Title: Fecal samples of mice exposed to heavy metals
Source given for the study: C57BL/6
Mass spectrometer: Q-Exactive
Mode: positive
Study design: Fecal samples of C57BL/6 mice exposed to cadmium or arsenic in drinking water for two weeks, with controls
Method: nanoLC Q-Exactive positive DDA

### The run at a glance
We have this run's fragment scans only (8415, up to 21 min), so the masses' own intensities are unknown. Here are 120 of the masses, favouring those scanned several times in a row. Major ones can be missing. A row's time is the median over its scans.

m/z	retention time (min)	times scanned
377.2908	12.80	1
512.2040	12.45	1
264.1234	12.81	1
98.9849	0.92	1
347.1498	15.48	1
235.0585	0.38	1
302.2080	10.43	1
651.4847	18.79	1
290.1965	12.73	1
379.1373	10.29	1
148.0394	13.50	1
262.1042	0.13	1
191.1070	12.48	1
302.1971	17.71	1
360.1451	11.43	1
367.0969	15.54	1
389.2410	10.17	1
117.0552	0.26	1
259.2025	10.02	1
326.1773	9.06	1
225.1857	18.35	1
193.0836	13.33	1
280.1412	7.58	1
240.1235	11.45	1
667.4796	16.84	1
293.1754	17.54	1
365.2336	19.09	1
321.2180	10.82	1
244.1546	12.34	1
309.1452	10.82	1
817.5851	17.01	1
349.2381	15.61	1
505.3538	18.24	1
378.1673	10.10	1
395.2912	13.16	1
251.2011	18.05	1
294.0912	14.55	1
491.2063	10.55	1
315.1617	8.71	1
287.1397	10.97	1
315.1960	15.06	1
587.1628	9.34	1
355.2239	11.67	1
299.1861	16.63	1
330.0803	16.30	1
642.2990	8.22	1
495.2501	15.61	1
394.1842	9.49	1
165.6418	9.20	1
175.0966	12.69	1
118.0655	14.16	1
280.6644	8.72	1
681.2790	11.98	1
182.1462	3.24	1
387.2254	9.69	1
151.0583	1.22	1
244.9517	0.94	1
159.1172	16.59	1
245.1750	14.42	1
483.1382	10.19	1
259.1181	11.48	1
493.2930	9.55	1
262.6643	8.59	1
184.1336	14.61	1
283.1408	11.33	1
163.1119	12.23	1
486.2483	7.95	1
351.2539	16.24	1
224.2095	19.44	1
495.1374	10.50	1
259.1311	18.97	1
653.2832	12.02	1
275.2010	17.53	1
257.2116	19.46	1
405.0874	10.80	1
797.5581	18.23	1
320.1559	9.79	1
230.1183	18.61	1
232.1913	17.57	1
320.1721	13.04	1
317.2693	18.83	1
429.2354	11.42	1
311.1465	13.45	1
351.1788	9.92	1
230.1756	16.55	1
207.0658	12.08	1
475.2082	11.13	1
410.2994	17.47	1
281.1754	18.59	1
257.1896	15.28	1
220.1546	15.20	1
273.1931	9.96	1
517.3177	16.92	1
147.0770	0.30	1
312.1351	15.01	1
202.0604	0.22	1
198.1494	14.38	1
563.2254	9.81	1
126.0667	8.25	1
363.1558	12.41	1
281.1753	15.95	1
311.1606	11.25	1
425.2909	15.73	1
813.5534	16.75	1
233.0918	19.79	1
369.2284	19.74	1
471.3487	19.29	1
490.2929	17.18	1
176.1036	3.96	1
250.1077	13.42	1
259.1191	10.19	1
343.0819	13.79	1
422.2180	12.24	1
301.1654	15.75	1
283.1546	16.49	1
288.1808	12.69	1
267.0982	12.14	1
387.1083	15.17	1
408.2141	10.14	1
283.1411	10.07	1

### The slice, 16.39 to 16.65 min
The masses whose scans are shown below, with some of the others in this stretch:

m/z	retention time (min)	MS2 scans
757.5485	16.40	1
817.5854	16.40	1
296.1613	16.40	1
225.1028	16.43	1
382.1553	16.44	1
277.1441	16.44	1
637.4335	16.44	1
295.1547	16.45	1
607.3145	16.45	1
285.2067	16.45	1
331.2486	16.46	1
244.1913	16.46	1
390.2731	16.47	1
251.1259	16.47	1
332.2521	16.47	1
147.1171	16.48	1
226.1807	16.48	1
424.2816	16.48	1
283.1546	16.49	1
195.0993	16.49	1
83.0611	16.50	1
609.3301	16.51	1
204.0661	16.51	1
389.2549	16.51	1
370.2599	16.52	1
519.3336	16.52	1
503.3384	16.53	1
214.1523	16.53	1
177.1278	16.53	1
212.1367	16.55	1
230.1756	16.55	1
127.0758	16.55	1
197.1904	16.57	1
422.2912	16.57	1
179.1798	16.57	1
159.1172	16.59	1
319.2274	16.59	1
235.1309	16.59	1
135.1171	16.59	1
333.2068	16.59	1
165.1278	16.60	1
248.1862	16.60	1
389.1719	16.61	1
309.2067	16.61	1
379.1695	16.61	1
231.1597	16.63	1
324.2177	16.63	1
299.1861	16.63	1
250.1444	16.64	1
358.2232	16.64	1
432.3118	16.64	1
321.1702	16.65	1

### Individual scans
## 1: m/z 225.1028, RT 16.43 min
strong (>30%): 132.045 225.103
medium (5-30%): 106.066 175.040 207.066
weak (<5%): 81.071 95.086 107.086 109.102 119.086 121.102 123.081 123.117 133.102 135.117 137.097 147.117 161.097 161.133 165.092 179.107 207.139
Best ion formula, uncertain: C14H13N2O+. Confidence 0.59.
Annotated peaks:
  m/z 225.103 C14H13N2O+ precursor
  m/z 132.045 C8H6NO+ (loss of C6H7N)
  m/z 106.066 C7H8N+

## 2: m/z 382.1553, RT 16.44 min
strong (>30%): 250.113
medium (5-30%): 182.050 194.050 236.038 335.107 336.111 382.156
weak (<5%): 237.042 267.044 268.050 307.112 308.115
[M+H]+ of C16H23N5O4S; a weak lead is CSc1nc(NCC=C(C)C)c2ncn(C3OC(CO)C(O)C3O)c2n1 or something close to it. Confidence 0.52.
Annotated peaks:
  m/z 382.156 C16H24N5O4S+ precursor
  m/z 236.038 C11H10NO3S+
  m/z 194.050 C7H8N5S+
  m/z 182.050 C6H8N5S+
Ranked candidates for C16H23N5O4S [M+H]+:
  CSc1nc(NCC=C(C)C)c2ncn(C3OC(CO)C(O)C3O)c2n1, p=42%
  something else, p=58%

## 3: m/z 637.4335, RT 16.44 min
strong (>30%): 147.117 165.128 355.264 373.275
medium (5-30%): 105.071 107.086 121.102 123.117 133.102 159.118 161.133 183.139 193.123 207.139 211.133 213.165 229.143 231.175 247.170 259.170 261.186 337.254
Likely formula C36H60O9 ([M+H]+, ion C36H61O9+). Confidence 0.82.
Annotated peaks:
  m/z 373.275 C24H37O3+
  m/z 355.264 C24H35O2+
  m/z 337.254 C24H33O+
  m/z 261.186 C17H25O2+
  m/z 259.170 C17H23O2+
  m/z 247.170 C16H23O2+
  m/z 231.175 C16H23O+
  m/z 213.165 C16H21+
  m/z 211.133 C12H19O3+
  m/z 207.139 C13H19O2+
  m/z 193.123 C12H17O2+
  m/z 183.139 C11H19O2+
  m/z 165.128 C11H17O+
  m/z 161.133 C12H17+
  m/z 159.118 C12H15+
  m/z 147.117 C11H15+
  m/z 133.102 C10H13+
  m/z 123.117 C9H15+
  m/z 121.102 C9H13+
  m/z 107.086 C8H11+
  m/z 105.071 C8H9+

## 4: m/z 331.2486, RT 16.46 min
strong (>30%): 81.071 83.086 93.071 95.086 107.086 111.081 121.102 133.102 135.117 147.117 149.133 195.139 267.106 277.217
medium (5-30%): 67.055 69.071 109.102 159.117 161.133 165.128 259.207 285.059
Level 3: related to the [M+H]+ ion of 13,14-dihydro Prostaglandin F1-alpha, CCCCCC(O)CCC1C(O)CC(O)C1CCCCCCC(=O)O, with -C2H4 (-28.0313 Da). Likely C18H34O5, observed as [M+H]+. The scaffold is a hypothesis.
Annotated peaks:
  m/z 277.217 C18H29O2+ (loss of 3 H2O)
  m/z 259.207 C18H27O+
  m/z 161.133 C12H17+
  m/z 159.117 C12H15+
  m/z 149.133 C11H17+
  m/z 147.117 C11H15+
  m/z 135.117 C10H15+
  m/z 133.102 C10H13+
  m/z 121.102 C9H13+
  m/z 109.102 C8H13+
  m/z 107.086 C8H11+
  m/z 95.086 C7H11+
  m/z 93.071 C7H9+
  m/z 83.086 C6H11+
  m/z 81.071 C6H9+
  m/z 69.071 C5H9+
  m/z 67.055 C5H7+

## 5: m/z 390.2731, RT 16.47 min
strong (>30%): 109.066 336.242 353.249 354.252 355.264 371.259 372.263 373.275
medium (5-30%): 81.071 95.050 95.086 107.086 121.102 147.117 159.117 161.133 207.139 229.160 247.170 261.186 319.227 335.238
Ion formula C24H37O4+; adduct and structure open. The selected precursor is its M+1 isotope peak. Confidence 0.95.

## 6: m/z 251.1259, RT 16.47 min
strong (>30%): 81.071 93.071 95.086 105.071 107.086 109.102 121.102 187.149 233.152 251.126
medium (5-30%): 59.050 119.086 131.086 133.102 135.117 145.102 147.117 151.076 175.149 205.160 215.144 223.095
Losses from the precursor: C2H4 to 223.095. Low-mass fragments fit 135.117 C10H15+, 121.102 C9H13+, 109.102 C8H13+, 107.086 C8H11+, 95.086 C7H11+, 93.071 C7H9+, 81.071 C6H9+.

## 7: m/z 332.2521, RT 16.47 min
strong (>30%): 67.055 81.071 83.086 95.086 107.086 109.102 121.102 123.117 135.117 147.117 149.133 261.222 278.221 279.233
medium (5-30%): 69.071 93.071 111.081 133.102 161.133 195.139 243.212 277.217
Best ion formula, uncertain: C18H35O5+. The selected precursor is its M+1 isotope peak. Confidence 0.51.

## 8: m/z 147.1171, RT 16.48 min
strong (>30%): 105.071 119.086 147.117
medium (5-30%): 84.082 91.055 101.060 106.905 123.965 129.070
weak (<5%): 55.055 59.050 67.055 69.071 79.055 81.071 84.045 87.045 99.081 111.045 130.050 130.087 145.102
Losses from the precursor: C2H4 to 119.086, C3H6 to 105.071, C4H8 to 91.055. Low-mass fragments fit 145.102 C11H13+, 119.086 C9H11+, 105.071 C8H9+, 91.055 C7H7+, 81.071 C6H9+, 69.071 C5H9+. Commonly read as 91.055 (benzyl or tropylium), though other structures fit.

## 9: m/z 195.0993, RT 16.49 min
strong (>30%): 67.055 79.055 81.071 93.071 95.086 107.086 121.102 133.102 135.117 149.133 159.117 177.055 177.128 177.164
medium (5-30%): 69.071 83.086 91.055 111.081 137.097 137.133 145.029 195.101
Likely formula C9H16O3 ([M+Na]+, ion C9H16NaO3+). Another ion of the same compound would help confirm this. Confidence 0.89.
Annotated peaks:
  m/z 195.101 C9H16NaO3+ precursor
  m/z 137.097 C9H13O+
  m/z 121.102 C9H13+
  m/z 111.081 C7H11O+ (loss of C2H5NaO2)
  m/z 107.086 C8H11+
  m/z 95.086 C7H11+
  m/z 93.071 C7H9+
  m/z 91.055 C7H7+
  m/z 83.086 C6H11+
  m/z 81.071 C6H9+
  m/z 79.055 C6H7+
  m/z 69.071 C5H9+
  m/z 67.055 C5H7+

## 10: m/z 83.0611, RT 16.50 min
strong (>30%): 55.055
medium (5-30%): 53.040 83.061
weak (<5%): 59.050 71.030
Likely formula C4H6N2 ([M+H]+, ion C4H7N2+).

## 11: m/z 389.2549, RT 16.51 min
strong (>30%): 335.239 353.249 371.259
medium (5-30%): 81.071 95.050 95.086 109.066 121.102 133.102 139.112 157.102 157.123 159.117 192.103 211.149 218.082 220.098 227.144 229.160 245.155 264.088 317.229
Low-mass fragments fit 159.117 C12H15+, 157.102 C12H13+, 139.112 C9H15O+, 133.102 C10H13+, 121.102 C9H13+, 109.066 C7H9O+, 95.086 C7H11+, 95.050 C6H7O+, 81.071 C6H9+.

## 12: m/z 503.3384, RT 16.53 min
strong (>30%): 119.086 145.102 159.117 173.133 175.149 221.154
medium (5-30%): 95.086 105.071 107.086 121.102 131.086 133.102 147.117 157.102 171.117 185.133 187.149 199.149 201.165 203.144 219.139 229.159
Formula C30H46O6, ion [M+H]+. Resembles ilexgeninA (C1C=C2C3C(C(=O)O)(CCC(C)C3(C)O)CCC2(C)C2(C)CCC3C(C)(CCC(O)C3(C)C(=O)O)C12) but not peak for peak; possibly an isomer.
Annotated peaks:
  m/z 221.154 C14H21O2+
  m/z 219.139 C14H19O2+
  m/z 201.165 C15H21+
  m/z 199.149 C15H19+
  m/z 187.149 C14H19+
  m/z 185.133 C14H17+
  m/z 175.149 C13H19+
  m/z 173.133 C13H17+
  m/z 171.117 C13H15+
  m/z 159.117 C12H15+
  m/z 157.102 C12H13+
  m/z 147.117 C11H15+
  m/z 145.102 C11H13+
  m/z 133.102 C10H13+
  m/z 131.086 C10H11+
  m/z 121.102 C9H13+
  m/z 119.086 C9H11+
  m/z 107.086 C8H11+
  m/z 105.071 C8H9+
  m/z 95.086 C7H11+

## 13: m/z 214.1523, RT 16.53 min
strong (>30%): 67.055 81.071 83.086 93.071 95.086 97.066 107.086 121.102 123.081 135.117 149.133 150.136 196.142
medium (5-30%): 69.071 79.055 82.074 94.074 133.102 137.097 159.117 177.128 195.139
Ion formula C12H21O3+; adduct and structure open. The selected precursor is its M+1 isotope peak. Confidence 0.98.

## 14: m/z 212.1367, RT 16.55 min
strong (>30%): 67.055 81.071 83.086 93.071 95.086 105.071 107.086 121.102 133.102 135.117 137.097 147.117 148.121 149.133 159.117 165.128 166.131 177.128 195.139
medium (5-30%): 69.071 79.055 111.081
Likely formula C12H18O3 ([M+H]+, ion C12H19O3+). The selected precursor is its M+1 isotope peak. Confidence 0.78.

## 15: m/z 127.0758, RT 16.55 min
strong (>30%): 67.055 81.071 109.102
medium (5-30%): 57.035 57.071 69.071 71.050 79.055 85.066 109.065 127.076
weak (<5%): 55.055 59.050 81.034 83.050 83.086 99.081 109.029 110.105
Ion formula C7H11O2+; adduct and structure open. Confidence 1.00.
Annotated peaks:
  m/z 127.076 C7H11O2+ precursor
  m/z 109.065 C7H9O+ (loss of H2O)
  m/z 85.066 C5H9O+ (loss of C2H2O)
  m/z 83.050 C5H7O+ (loss of C2H4O)
  m/z 81.071 C6H9+ (loss of CH2O2)
  m/z 79.055 C6H7+ (loss of CH4O2)
  m/z 71.050 C4H7O+ (loss of C3H4O)
  m/z 69.071 C5H9+ (loss of C2H2O2)
  m/z 67.055 C5H7+ (loss of C2H4O2)
  m/z 57.071 C4H9+ (loss of C3H2O2)
  m/z 57.035 C3H5O+ (loss of C4H6O)
  m/z 55.055 C4H7+ (loss of C3H4O2)

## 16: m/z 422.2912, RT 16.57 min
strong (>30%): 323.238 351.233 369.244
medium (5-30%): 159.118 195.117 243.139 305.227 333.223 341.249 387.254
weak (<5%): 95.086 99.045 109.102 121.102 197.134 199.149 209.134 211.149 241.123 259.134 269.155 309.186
[M+NH4]+ of C24H36O5; a weak lead is 3a-7,12-diketo-cholanic-acid, CC(CCC(=O)O)C1CCC2C3C(=O)CC4CC(O)CCC4(C)C3CC(=O)C12C or something close to it. Confidence 0.69.
Annotated peaks:
  m/z 387.254 C24H35O4+ (loss of H2O + NH3)
  m/z 369.244 C24H33O3+ (loss of 2 H2O + NH3)
  m/z 351.233 C24H31O2+
  m/z 341.249 C23H33O2+
  m/z 333.223 C24H29O+
  m/z 323.238 C23H31O+
  m/z 309.186 C21H25O2+
  m/z 305.227 C23H29+
  m/z 195.117 C15H15+
  m/z 159.118 C12H15+
  m/z 95.086 C7H11+
Ranked candidates for C24H36O5 [M+NH4]+:
  3a-7,12-diketo-cholanic-acid, CC(CCC(=O)O)C1CCC2C3C(=O)CC4CC(O)CCC4(C)C3CC(=O)C12C, p=23%
  something else, p=77%

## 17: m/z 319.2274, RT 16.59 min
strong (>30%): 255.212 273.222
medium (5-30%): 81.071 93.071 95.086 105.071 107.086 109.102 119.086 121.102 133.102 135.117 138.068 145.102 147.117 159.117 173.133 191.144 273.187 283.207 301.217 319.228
Ion formula C20H31O3+; adduct and structure open. Confidence 1.00.
Annotated peaks:
  m/z 319.228 C20H31O3+ precursor
  m/z 301.217 C20H29O2+ (loss of H2O)
  m/z 283.207 C20H27O+ (loss of 2 H2O)
  m/z 273.222 C19H29O+ (loss of CH2O2)
  m/z 273.187 C18H25O2+ (loss of C2H6O)
  m/z 255.212 C19H27+ (loss of CH2O2 + H2O)
  m/z 191.144 C13H19O+
  m/z 173.133 C13H17+
  m/z 159.117 C12H15+
  m/z 147.117 C11H15+
  m/z 145.102 C11H13+
  m/z 138.068 C8H10O2+•
  m/z 135.117 C10H15+
  m/z 133.102 C10H13+
  m/z 121.102 C9H13+
  m/z 119.086 C9H11+
  m/z 109.102 C8H13+
  m/z 107.086 C8H11+
  m/z 105.071 C8H9+
  m/z 95.086 C7H11+
  m/z 93.071 C7H9+
  m/z 81.071 C6H9+

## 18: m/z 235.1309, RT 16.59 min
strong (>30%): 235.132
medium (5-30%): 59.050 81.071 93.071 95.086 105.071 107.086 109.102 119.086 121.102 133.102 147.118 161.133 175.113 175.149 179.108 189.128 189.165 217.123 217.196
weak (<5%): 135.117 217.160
Likely formula C12H20O3 ([M+Na]+, ion C12H20NaO3+). Another ion of the same compound would help confirm this. Confidence 0.78.
Annotated peaks:
  m/z 235.132 C12H20NaO3+ precursor
  m/z 179.108 C11H15O2+
  m/z 175.113 C12H15O+
  m/z 161.133 C12H17+
  m/z 147.118 C11H15+
  m/z 135.117 C10H15+
  m/z 133.102 C10H13+
  m/z 121.102 C9H13+
  m/z 119.086 C9H11+
  m/z 109.102 C8H13+
  m/z 107.086 C8H11+
  m/z 105.071 C8H9+
  m/z 95.086 C7H11+
  m/z 93.071 C7H9+
  m/z 81.071 C6H9+
  m/z 59.050 C3H7O+

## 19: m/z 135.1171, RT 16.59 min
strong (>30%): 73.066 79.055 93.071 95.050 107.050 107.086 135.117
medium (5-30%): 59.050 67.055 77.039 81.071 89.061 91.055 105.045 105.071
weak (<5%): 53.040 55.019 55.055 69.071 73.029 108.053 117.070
Ion formula C10H15+; adduct and structure open.

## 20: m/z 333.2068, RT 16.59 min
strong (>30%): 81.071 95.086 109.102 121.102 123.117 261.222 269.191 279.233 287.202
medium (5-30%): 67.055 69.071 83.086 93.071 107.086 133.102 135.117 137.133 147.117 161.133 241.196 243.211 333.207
Likely formula C20H28O4 ([M+H]+, ion C20H29O4+). Confidence 0.80.
Annotated peaks:
  m/z 333.207 C20H29O4+ precursor
  m/z 287.202 C19H27O2+ (loss of CH2O2)
  m/z 269.191 C19H25O+ (loss of CH2O2 + H2O)
  m/z 261.222 C18H29O+ (loss of C2O3)
  m/z 243.211 C18H27+ (loss of C2H2O4)
  m/z 241.196 C18H25+ (loss of C2H4O4)
  m/z 161.133 C12H17+
  m/z 147.117 C11H15+
  m/z 137.133 C10H17+
  m/z 135.117 C10H15+
  m/z 133.102 C10H13+
  m/z 123.117 C9H15+
  m/z 121.102 C9H13+
  m/z 109.102 C8H13+
  m/z 107.086 C8H11+
  m/z 95.086 C7H11+
  m/z 93.071 C7H9+
  m/z 83.086 C6H11+
  m/z 81.071 C6H9+
  m/z 69.071 C5H9+
  m/z 67.055 C5H7+
Ranked candidates for C20H28O4 [M+H]+:
  Gibberellin A12, C=C1CC23CC1CCC2C1(C)CCCC(C)(C(=O)O)C1C3C(=O)O, p=9%
  pinusolidic acid, C=C1CCC2C(C)(C(=O)O)CCCC2(C)C1CCC1=CCOC1=O, p=3%
  something else, p=88%

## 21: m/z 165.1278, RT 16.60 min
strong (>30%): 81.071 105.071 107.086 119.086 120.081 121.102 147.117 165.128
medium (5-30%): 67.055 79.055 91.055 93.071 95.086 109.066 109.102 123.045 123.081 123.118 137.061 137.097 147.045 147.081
Level 4: C11H17O+.
Annotated peaks:
  m/z 165.128 C11H17O+ precursor
  m/z 147.117 C11H15+ (loss of H2O)
  m/z 137.097 C9H13O+ (loss of C2H4)
  m/z 123.118 C9H15+ (loss of C2H2O)
  m/z 123.081 C8H11O+ (loss of C3H6)
  m/z 121.102 C9H13+ (loss of C2H4O)
  m/z 119.086 C9H11+ (loss of C2H6O)
  m/z 109.102 C8H13+ (loss of C3H4O)
  m/z 109.066 C7H9O+ (loss of C4H8)
  m/z 107.086 C8H11+ (loss of C3H6O)
  m/z 105.071 C8H9+ (loss of C3H8O)
  m/z 95.086 C7H11+ (loss of C4H6O)
  m/z 93.071 C7H9+ (loss of C4H8O)
  m/z 91.055 C7H7+ (loss of C4H10O)
  m/z 81.071 C6H9+ (loss of C5H8O)
  m/z 79.055 C6H7+ (loss of C5H10O)
  m/z 67.055 C5H7+ (loss of C6H10O)

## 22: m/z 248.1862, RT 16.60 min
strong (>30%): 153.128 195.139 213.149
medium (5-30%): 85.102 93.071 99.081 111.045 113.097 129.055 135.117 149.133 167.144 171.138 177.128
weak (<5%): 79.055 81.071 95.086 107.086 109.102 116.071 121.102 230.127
Likely formula C12H22O4 ([M+NH4]+, ion C12H26NO4+). Confidence 0.99.
Annotated peaks:
  m/z 213.149 C12H21O3+ (loss of H2O + NH3)
  m/z 195.139 C12H19O2+ (loss of 2 H2O + NH3)
  m/z 177.128 C12H17O+
  m/z 171.138 C10H19O2+ (loss of C2H7NO2)
  m/z 167.144 C11H19O+
  m/z 153.128 C10H17O+
  m/z 149.133 C11H17+
  m/z 135.117 C10H15+
  m/z 129.055 C6H9O3+
  m/z 113.097 C7H13O+
  m/z 111.045 C6H7O2+
  m/z 109.102 C8H13+
  m/z 99.081 C6H11O+
  m/z 95.086 C7H11+
  m/z 93.071 C7H9+
  m/z 85.102 C6H13+
  m/z 79.055 C6H7+

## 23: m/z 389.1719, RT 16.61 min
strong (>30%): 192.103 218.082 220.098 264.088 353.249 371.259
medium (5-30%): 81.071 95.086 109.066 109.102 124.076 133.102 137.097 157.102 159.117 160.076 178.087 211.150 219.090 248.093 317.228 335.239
Likely formula C20H24N2O6 ([M+H]+, ion C20H25N2O6+). Confidence 0.75.
Annotated peaks:
  m/z 264.088 C13H14NO5+
  m/z 248.093 C13H14NO4+
  m/z 220.098 C12H14NO3+
  m/z 218.082 C12H12NO3+
  m/z 211.150 C16H19+
  m/z 192.103 C11H14NO2+
  m/z 178.087 C10H12NO2+
  m/z 160.076 C10H10NO+
  m/z 159.117 C12H15+
  m/z 157.102 C12H13+
  m/z 137.097 C9H13O+
  m/z 133.102 C10H13+
  m/z 124.076 C7H10NO+
  m/z 109.102 C8H13+
  m/z 109.066 C7H9O+
  m/z 95.086 C7H11+
  m/z 81.071 C6H9+

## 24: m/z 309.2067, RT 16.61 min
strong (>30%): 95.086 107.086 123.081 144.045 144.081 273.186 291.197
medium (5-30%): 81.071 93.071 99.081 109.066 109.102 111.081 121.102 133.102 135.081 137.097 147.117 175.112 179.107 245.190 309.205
Ion formula C18H29O4+; adduct and structure open. Confidence 0.96.
Annotated peaks:
  m/z 309.205 C18H29O4+ precursor
  m/z 291.197 C18H27O3+ (loss of H2O)
  m/z 273.186 C18H25O2+ (loss of 2 H2O)
  m/z 179.107 C11H15O2+
  m/z 175.112 C12H15O+
  m/z 147.117 C11H15+
  m/z 137.097 C9H13O+
  m/z 135.081 C9H11O+
  m/z 133.102 C10H13+
  m/z 123.081 C8H11O+
  m/z 121.102 C9H13+
  m/z 111.081 C7H11O+
  m/z 109.102 C8H13+
  m/z 109.066 C7H9O+
  m/z 107.086 C8H11+
  m/z 99.081 C6H11O+
  m/z 95.086 C7H11+
  m/z 93.071 C7H9+
  m/z 81.071 C6H9+

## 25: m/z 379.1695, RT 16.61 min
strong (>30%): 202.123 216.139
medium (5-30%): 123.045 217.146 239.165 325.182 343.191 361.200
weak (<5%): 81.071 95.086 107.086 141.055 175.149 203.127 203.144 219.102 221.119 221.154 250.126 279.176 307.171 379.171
Best ion formula, uncertain: C19H27N2O4S+. Confidence 0.63.
Annotated peaks:
  m/z 379.171 C19H27N2O4S+ precursor
  m/z 239.165 C14H23O3+
  m/z 217.146 C14H19NO+•
  m/z 216.139 C14H18NO+
  m/z 202.123 C13H16NO+
  m/z 123.045 C7H7O2+

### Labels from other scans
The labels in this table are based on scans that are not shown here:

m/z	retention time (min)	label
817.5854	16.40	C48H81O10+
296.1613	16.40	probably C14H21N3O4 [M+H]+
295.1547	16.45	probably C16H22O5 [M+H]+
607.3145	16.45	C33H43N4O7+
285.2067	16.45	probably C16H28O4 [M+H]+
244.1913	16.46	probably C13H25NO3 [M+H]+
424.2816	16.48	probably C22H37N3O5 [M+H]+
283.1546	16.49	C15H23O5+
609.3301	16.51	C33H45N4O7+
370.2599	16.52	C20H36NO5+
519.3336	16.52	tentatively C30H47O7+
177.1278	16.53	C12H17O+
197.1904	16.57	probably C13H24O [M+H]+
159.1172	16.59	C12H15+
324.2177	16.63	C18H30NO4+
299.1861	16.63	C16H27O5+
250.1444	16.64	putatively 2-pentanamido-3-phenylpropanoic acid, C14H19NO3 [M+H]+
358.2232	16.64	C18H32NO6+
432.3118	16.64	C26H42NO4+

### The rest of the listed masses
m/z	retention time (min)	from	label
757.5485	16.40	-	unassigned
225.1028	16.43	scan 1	tentatively C14H13N2O+
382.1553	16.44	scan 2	tentatively CSc1nc(NCC=C(C)C)c2ncn(C3OC(CO)C(O)C3O)c2n1 or an isomer, C16H23N5O4S [M+H]+
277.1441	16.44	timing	probably [M+H-H2O]+ of the molecule that gives 295.1547 (C16H22O5)
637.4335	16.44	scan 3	probably C36H60O9 [M+H]+
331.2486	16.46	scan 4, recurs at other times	probably C18H34O5 [M+H]+ (perhaps background, or a peak's tail)
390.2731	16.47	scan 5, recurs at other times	perhaps an isotope peak of C24H37O4+ (perhaps background, or a peak's tail)
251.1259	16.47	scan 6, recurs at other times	unassigned (perhaps background, or a peak's tail)
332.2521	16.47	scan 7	perhaps an isotope peak of C18H35O5+
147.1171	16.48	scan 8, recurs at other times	unassigned (perhaps background, or a peak's tail)
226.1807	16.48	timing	probably [M+H-H2O]+ of the molecule that gives 244.1913 (C13H25NO3)
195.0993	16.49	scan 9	probably C9H16O3 [M+Na]+
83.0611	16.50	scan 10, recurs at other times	probably C4H6N2 [M+H]+ (perhaps background, or a peak's tail)
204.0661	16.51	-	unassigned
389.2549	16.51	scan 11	unassigned
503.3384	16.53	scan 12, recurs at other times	tentatively ilexgeninA or an isomer, C30H46O6 [M+H]+ (perhaps background, or a peak's tail)
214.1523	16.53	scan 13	perhaps an isotope peak of C12H21O3+
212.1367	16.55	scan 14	perhaps an isotope peak of C12H19O3+
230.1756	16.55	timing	probably [M+NH4]+ of the molecule that gives 235.1309 (C12H20O3)
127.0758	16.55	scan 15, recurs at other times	C7H11O2+ (perhaps background, or a peak's tail)
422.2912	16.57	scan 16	tentatively 3a-7,12-diketo-cholanic-acid or an isomer, C24H36O5 [M+NH4]+
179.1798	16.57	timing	probably [M+H-H2O]+ of the molecule that gives 197.1904 (C13H24O)
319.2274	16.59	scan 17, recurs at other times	C20H31O3+ (perhaps background, or a peak's tail)
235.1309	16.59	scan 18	probably C12H20O3 [M+Na]+
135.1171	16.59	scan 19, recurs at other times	probably C10H15+ (perhaps background, or a peak's tail)
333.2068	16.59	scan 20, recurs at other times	probably C20H28O4 [M+H]+ (perhaps background, or a peak's tail)
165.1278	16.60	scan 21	C11H17O+
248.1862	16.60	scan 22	probably C12H22O4 [M+NH4]+
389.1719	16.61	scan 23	probably C20H24N2O6 [M+H]+
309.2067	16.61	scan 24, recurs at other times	C18H29O4+ (perhaps background, or a peak's tail)
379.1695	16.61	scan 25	tentatively C19H27N2O4S+
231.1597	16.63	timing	probably [M+H]+ of the molecule that gives 248.1862 (C12H22O4)
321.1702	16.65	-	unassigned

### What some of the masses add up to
- At 16.45 min, 2 masses probably come from one molecule, C16H22O5: 295.1547 [M+H]+ and 277.1441 [M+H-H2O]+.
- At 16.46 min, 2 masses probably come from one molecule, C13H25NO3: 244.1913 [M+H]+ and 226.1807 [M+H-H2O]+.
- At 16.57 min, 2 masses probably come from one molecule, C13H24O: 197.1904 [M+H]+ and 179.1798 [M+H-H2O]+.
- At 16.59 min, 2 masses probably come from one molecule, C12H20O3: 235.1309 [M+Na]+ and 230.1756 [M+NH4]+.
- At 16.60 min, 2 masses probably come from one molecule, C12H22O4: 248.1862 [M+NH4]+ and 231.1597 [M+H]+.